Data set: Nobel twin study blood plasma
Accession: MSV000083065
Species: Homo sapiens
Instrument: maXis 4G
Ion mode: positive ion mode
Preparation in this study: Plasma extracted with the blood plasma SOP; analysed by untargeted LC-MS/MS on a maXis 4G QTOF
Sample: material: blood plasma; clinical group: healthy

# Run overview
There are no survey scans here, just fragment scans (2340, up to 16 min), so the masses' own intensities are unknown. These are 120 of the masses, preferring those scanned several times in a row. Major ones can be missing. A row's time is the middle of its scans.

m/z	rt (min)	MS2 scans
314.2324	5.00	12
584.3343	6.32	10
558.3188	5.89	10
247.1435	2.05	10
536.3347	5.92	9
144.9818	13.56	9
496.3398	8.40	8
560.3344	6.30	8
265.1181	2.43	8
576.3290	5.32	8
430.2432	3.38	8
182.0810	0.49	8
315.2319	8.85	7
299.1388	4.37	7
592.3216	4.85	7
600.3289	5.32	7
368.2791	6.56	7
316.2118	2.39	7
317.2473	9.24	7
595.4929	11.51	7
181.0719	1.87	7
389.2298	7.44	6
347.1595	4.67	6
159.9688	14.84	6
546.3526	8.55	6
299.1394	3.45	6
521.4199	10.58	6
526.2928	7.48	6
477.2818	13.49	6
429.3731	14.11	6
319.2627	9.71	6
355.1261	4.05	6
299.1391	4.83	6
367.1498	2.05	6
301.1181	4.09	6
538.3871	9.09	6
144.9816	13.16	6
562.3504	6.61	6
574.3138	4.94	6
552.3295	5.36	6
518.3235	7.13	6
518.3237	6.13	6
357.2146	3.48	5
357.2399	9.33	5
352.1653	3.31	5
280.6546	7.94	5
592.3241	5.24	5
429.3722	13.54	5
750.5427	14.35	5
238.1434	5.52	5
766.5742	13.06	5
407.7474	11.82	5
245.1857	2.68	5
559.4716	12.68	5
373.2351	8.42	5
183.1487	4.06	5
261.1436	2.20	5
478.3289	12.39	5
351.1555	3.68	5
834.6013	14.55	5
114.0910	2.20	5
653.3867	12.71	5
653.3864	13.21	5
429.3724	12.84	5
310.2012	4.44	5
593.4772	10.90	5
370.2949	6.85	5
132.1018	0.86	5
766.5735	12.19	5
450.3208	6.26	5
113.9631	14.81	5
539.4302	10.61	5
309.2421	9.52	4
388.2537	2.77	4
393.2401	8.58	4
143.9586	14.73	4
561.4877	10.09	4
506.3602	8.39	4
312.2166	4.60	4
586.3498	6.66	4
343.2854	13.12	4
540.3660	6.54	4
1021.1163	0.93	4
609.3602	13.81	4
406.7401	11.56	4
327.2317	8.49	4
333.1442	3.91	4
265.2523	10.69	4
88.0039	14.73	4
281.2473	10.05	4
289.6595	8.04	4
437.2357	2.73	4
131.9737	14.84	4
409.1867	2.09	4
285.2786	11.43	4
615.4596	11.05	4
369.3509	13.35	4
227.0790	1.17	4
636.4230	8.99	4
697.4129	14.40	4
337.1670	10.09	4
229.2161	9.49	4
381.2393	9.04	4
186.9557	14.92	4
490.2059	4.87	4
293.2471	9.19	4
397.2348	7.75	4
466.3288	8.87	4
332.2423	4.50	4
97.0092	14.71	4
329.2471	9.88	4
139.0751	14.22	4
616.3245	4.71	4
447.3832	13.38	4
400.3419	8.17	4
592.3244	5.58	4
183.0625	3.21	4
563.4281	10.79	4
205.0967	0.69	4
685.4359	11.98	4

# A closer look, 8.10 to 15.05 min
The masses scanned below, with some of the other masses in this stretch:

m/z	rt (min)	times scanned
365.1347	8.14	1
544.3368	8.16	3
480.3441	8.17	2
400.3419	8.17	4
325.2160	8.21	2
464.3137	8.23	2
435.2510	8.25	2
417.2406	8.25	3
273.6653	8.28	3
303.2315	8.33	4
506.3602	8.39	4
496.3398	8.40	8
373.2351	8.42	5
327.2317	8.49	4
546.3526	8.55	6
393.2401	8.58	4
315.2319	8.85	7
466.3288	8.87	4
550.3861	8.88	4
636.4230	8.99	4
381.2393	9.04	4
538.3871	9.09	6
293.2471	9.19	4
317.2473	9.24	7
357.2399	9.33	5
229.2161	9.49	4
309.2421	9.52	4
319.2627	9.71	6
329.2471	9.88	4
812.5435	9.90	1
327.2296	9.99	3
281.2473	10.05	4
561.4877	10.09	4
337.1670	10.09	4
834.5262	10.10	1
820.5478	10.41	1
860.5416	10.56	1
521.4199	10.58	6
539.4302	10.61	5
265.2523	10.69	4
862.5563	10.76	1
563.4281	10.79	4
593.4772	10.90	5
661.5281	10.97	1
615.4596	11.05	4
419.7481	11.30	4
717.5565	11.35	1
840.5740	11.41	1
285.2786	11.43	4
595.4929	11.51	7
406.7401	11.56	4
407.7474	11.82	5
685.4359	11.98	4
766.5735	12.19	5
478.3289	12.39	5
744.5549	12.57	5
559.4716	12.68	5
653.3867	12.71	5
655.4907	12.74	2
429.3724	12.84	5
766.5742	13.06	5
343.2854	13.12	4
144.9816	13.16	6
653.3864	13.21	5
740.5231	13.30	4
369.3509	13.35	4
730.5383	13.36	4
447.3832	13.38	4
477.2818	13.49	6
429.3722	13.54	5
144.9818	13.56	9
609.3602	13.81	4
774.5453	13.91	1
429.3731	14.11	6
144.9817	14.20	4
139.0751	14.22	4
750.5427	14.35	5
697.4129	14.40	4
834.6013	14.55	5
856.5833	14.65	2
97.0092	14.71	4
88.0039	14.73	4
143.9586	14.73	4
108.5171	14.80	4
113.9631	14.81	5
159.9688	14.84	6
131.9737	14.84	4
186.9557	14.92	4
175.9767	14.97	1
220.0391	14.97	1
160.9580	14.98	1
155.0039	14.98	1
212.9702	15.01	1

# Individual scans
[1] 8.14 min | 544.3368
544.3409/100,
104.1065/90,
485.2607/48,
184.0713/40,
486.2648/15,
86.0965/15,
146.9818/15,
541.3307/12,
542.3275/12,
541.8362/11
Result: Precursor loses C3H9N to 485.2607. Small ions: 104.1065 C5H14NO+, 86.0965 C5H12N+.

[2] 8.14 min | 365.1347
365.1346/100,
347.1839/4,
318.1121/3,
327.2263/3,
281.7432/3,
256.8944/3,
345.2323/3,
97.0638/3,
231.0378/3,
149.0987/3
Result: Composition C20H22NaO5+; not identified further. This ion alone may not settle the call.

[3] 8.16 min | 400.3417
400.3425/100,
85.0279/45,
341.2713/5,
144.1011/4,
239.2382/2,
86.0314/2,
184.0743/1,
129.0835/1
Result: Composition C23H46NO4+; not identified further. Class: Fatty Acyls. This scan alone may not settle the call.
Fragment ions: 400.3425 precursor; 144.1011 C7H14NO2+; 85.0279 C4H5O2+

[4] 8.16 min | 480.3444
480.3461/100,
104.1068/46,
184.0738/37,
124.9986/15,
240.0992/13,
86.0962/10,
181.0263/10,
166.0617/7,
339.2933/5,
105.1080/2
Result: Tentatively the lipid LPC O-16:1 (C24H50NO6P, [M+H]+). This scan alone may not settle the call.
Fragment ions: 480.3461 precursor; 240.0992 C8H19NO5P+; 181.0263 C5H10O5P+; 166.0617 C5H13NO3P+; 124.9986 C2H6O4P+; 104.1068 C5H14NO+; 86.0962 C5H12N+

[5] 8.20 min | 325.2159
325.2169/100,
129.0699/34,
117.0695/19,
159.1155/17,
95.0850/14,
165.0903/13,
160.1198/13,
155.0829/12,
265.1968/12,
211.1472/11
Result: Composition C22H29O2+; not identified further.
Fragment ions: 325.2169 precursor; 211.1472 C16H19+; 165.0903 C10H13O2+; 159.1155 C12H15+; 129.0699 C10H9+; 117.0695 C9H9+; 95.0850 C7H11+

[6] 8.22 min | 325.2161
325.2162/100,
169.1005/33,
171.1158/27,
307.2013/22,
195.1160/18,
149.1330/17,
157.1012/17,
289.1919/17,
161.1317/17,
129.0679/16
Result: Composition C22H29O2+; not identified further.

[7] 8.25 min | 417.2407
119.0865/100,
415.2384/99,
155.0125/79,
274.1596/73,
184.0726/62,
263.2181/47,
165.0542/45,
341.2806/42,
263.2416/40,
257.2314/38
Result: Not annotated.

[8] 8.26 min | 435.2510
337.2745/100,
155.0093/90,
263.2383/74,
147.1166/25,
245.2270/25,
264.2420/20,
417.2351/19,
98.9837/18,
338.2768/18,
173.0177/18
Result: Precursor loses H3PO4 to 337.2745. Small ions: 147.1166 C11H15+.

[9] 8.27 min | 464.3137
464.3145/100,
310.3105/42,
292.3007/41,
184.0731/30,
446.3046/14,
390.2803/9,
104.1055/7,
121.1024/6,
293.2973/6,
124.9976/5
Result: Composition C23H47NO6P+; not identified further.

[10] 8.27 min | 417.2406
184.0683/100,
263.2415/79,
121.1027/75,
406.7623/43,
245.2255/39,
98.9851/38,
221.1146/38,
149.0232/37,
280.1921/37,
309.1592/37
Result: Tentative composition C21H38O6P+. This scan alone may not settle the call. Some main peaks are unassigned, so the spectrum may be mixed.

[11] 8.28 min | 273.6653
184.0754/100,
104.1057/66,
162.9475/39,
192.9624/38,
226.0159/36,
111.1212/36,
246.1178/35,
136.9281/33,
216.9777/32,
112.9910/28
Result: Reads as inorganic or metal-containing ion. This scan alone may not settle the call.

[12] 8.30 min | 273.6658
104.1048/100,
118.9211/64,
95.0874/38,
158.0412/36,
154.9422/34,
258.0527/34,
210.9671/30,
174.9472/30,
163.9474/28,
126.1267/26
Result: Reads as inorganic or metal-containing ion. This scan alone may not settle the call.

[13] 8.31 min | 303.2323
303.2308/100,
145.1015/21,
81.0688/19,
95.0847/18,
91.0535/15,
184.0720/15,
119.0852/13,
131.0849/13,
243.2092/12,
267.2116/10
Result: Precursor loses 2 H2O to 267.2116. Small ions: 145.1015 C11H13+, 131.0849 C10H11+, 119.0852 C9H11+, 95.0847 C7H11+, 91.0535 C7H7+, 81.0688 C6H9+.

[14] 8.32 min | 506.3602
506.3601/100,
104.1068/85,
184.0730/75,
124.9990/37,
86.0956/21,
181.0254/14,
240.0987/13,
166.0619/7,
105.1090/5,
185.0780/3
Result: Tentatively the lipid LPC O-18:2 (C26H52NO6P, [M+H]+).
Fragment ions: 506.3601 precursor; 240.0987 C8H19NO5P+; 181.0254 C5H10O5P+; 166.0619 C5H13NO3P+; 124.9990 C2H6O4P+; 104.1068 C5H14NO+; 86.0956 C5H12N+

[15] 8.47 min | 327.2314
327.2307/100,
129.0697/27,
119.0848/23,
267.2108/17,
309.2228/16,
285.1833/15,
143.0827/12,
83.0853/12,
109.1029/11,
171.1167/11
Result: Composition C22H31O2+; not identified further.
Fragment ions: 327.2307 precursor; 285.1833 C19H25O2+ (loss of C3H6); 267.2108 C20H27+ (loss of C2H4O2); 171.1167 C13H15+; 129.0697 C10H9+; 119.0848 C9H11+; 83.0853 C6H11+

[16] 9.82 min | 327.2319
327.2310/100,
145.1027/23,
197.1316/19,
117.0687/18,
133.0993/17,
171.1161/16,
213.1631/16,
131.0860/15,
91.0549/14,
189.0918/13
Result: Composition C22H31O2+; not identified further.

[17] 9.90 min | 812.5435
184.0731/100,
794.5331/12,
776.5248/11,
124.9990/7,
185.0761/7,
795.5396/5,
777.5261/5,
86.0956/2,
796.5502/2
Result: Tentatively the lipid PC 36:5;O2 (C44H78NO10P, [M+H]+).
Fragment ions: 794.5331 C44H77NO9P+ (loss of H2O); 124.9990 C2H6O4P+

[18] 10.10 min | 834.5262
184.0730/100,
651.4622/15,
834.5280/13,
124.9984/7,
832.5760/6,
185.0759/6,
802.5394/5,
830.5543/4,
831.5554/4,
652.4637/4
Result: Tentative composition C44H78NNaO10P+.

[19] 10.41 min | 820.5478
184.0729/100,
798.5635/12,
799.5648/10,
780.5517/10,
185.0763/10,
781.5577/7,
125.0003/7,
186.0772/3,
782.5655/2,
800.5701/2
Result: Tentative composition C44H80NNaO9P+. Class: Glycerophospholipids. This scan alone may not settle the call.

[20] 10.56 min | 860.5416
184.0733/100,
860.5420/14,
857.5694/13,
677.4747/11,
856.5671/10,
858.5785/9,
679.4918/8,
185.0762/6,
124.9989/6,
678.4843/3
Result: Composition C46H80NNaO10P+; not identified further. Class: Glycerophospholipids. This ion alone may not settle the call.

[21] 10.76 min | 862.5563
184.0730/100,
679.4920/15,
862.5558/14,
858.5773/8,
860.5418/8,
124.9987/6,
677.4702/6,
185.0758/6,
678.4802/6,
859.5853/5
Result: Composition C46H82NNaO10P+; not identified further. This ion alone may not settle the call.

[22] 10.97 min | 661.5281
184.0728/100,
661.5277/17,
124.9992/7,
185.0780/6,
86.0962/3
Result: C36H74N2O6P+; most likely C36H73N2O6P as [M+H]+. No structure assigned. Class: Sphingolipids.
Fragment ions: 661.5277 precursor; 124.9992 C2H6O4P+

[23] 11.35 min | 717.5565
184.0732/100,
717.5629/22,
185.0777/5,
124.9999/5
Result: Tentative composition C39H78N2O7P+.
Fragment ions: 124.9999 C2H6O4P+

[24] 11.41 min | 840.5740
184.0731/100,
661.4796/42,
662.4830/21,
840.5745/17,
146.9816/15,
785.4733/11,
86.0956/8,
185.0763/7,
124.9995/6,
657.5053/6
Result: Tentative composition C46H83NO10P+. This ion alone may not settle the call.
Fragment ions: 840.5745 precursor; 124.9995 C2H6O4P+; 86.0956 C5H12N+

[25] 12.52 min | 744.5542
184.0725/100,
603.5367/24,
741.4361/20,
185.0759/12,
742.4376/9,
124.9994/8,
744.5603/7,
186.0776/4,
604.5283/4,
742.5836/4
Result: Composition C41H79NO8P+; not identified further. Class: Glycerophospholipids. This scan alone may not settle the call.
Fragment ions: 744.5603 precursor; 124.9994 C2H6O4P+

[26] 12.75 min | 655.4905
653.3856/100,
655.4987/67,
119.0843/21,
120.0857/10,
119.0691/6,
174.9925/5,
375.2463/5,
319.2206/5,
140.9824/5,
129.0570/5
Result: Small ions: 119.0843 C9H11+, 119.0691 C5H11O3+.

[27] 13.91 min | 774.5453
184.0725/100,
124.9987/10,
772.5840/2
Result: Level 4: C45H77NO7P+.
Fragment ions: 124.9987 C2H6O4P+

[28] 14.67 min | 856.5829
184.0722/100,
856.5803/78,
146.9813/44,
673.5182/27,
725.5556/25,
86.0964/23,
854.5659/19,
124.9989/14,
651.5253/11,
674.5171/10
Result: Composition C48H84NNaO8P+; not identified further. Class: Glycerophospholipids. This ion alone may not settle the call.
Fragment ions: 856.5803 precursor; 673.5182 C45H69O4+; 146.9813 C2H5NaO4P+; 86.0964 C5H12N+

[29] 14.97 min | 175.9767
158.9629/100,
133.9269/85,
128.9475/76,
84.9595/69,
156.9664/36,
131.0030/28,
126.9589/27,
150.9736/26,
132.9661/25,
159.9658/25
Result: Reads as inorganic or metal-containing ion.

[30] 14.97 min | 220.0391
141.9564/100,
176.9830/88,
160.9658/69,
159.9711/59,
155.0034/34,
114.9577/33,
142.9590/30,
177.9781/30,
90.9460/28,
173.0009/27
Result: Reads as inorganic or metal-containing ion.

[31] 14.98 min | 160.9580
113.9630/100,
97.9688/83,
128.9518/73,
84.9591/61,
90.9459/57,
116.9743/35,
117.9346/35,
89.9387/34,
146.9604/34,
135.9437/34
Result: Reads as inorganic or metal-containing ion.

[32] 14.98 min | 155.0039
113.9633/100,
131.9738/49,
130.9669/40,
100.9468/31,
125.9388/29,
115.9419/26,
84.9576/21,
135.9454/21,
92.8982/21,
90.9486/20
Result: Reads as inorganic or metal-containing ion.

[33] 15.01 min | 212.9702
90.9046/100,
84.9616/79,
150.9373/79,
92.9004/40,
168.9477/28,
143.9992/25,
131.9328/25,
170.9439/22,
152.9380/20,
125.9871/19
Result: Reads as inorganic or metal-containing ion.

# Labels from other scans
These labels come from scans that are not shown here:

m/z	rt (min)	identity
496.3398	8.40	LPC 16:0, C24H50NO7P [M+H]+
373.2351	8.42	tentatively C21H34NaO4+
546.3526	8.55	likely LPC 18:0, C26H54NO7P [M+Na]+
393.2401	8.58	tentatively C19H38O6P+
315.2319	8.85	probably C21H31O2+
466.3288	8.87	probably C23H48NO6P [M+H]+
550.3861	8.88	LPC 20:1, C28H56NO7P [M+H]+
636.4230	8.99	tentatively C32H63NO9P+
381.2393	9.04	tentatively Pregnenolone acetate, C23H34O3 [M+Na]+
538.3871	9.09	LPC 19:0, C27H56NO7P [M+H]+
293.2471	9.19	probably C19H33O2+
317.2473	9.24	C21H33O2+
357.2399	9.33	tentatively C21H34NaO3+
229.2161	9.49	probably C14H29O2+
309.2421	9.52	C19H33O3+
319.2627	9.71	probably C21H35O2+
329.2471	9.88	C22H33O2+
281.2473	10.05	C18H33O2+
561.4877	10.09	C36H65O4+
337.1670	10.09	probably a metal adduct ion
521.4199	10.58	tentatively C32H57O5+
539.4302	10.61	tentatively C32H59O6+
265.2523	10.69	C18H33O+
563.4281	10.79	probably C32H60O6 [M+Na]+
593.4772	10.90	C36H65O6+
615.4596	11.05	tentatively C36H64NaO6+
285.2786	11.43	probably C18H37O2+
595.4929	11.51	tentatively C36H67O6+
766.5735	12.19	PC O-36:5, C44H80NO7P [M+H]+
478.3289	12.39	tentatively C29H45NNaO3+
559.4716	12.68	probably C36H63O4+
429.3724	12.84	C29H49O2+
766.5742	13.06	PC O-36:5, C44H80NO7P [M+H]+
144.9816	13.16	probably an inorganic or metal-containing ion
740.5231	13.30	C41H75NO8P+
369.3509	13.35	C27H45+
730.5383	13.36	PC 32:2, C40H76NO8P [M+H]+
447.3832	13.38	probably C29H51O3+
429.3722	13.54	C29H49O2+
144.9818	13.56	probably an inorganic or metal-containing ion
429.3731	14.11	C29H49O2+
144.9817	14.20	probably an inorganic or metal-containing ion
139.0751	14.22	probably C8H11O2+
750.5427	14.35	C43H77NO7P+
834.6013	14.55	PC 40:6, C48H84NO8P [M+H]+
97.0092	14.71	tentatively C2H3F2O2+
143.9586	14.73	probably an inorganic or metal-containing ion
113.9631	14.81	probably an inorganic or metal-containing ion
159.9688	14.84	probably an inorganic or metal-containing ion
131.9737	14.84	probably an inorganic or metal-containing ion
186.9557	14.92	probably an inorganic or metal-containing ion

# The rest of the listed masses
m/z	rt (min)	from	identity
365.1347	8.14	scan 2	probably C20H22NaO5+
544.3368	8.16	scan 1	unlabelled
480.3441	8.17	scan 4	tentatively LPC O-16:1, C24H50NO6P [M+H]+
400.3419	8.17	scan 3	probably C23H46NO4+
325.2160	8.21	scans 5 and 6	C22H29O2+
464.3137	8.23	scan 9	probably C23H47NO6P+
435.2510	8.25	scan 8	unlabelled
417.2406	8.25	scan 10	tentatively C21H38O6P+ (the spectrum may be mixed)
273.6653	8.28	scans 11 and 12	probably an inorganic or metal-containing ion
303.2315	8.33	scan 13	unlabelled
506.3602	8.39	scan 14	tentatively LPC O-18:2, C26H52NO6P [M+H]+
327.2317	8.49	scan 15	C22H31O2+
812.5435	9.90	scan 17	tentatively PC 36:5;O2, C44H78NO10P [M+H]+
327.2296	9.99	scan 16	probably C22H31O2+
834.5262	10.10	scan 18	tentatively C44H78NNaO10P+
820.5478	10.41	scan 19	tentatively C44H80NNaO9P+
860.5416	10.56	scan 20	probably C46H80NNaO10P+
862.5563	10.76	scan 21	probably C46H82NNaO10P+
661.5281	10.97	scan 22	probably C36H73N2O6P [M+H]+
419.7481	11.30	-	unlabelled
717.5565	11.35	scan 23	tentatively C39H78N2O7P+
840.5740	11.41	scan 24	tentatively C46H83NO10P+
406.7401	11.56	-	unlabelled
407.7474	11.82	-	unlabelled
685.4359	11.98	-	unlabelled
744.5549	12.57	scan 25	probably C41H79NO8P+
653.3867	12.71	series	probably a PEG-type polymer or detergent, in a series 44.026 Da apart in neutral mass
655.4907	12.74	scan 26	unlabelled
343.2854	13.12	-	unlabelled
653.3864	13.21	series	probably a PEG-type polymer or detergent, in a series 44.026 Da apart in neutral mass
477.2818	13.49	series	probably a PEG-type polymer or detergent, in a series 44.026 Da apart in neutral mass
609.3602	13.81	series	probably a PEG-type polymer or detergent, in a series 44.026 Da apart in neutral mass
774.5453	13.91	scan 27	C45H77NO7P+
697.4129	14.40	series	probably a PEG-type polymer or detergent, in a series 44.026 Da apart in neutral mass
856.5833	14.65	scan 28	probably C48H84NNaO8P+
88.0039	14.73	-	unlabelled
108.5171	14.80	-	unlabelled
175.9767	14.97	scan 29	probably an inorganic or metal-containing ion
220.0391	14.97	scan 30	probably an inorganic or metal-containing ion
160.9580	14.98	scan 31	probably an inorganic or metal-containing ion
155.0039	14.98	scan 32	probably an inorganic or metal-containing ion
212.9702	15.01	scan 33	probably an inorganic or metal-containing ion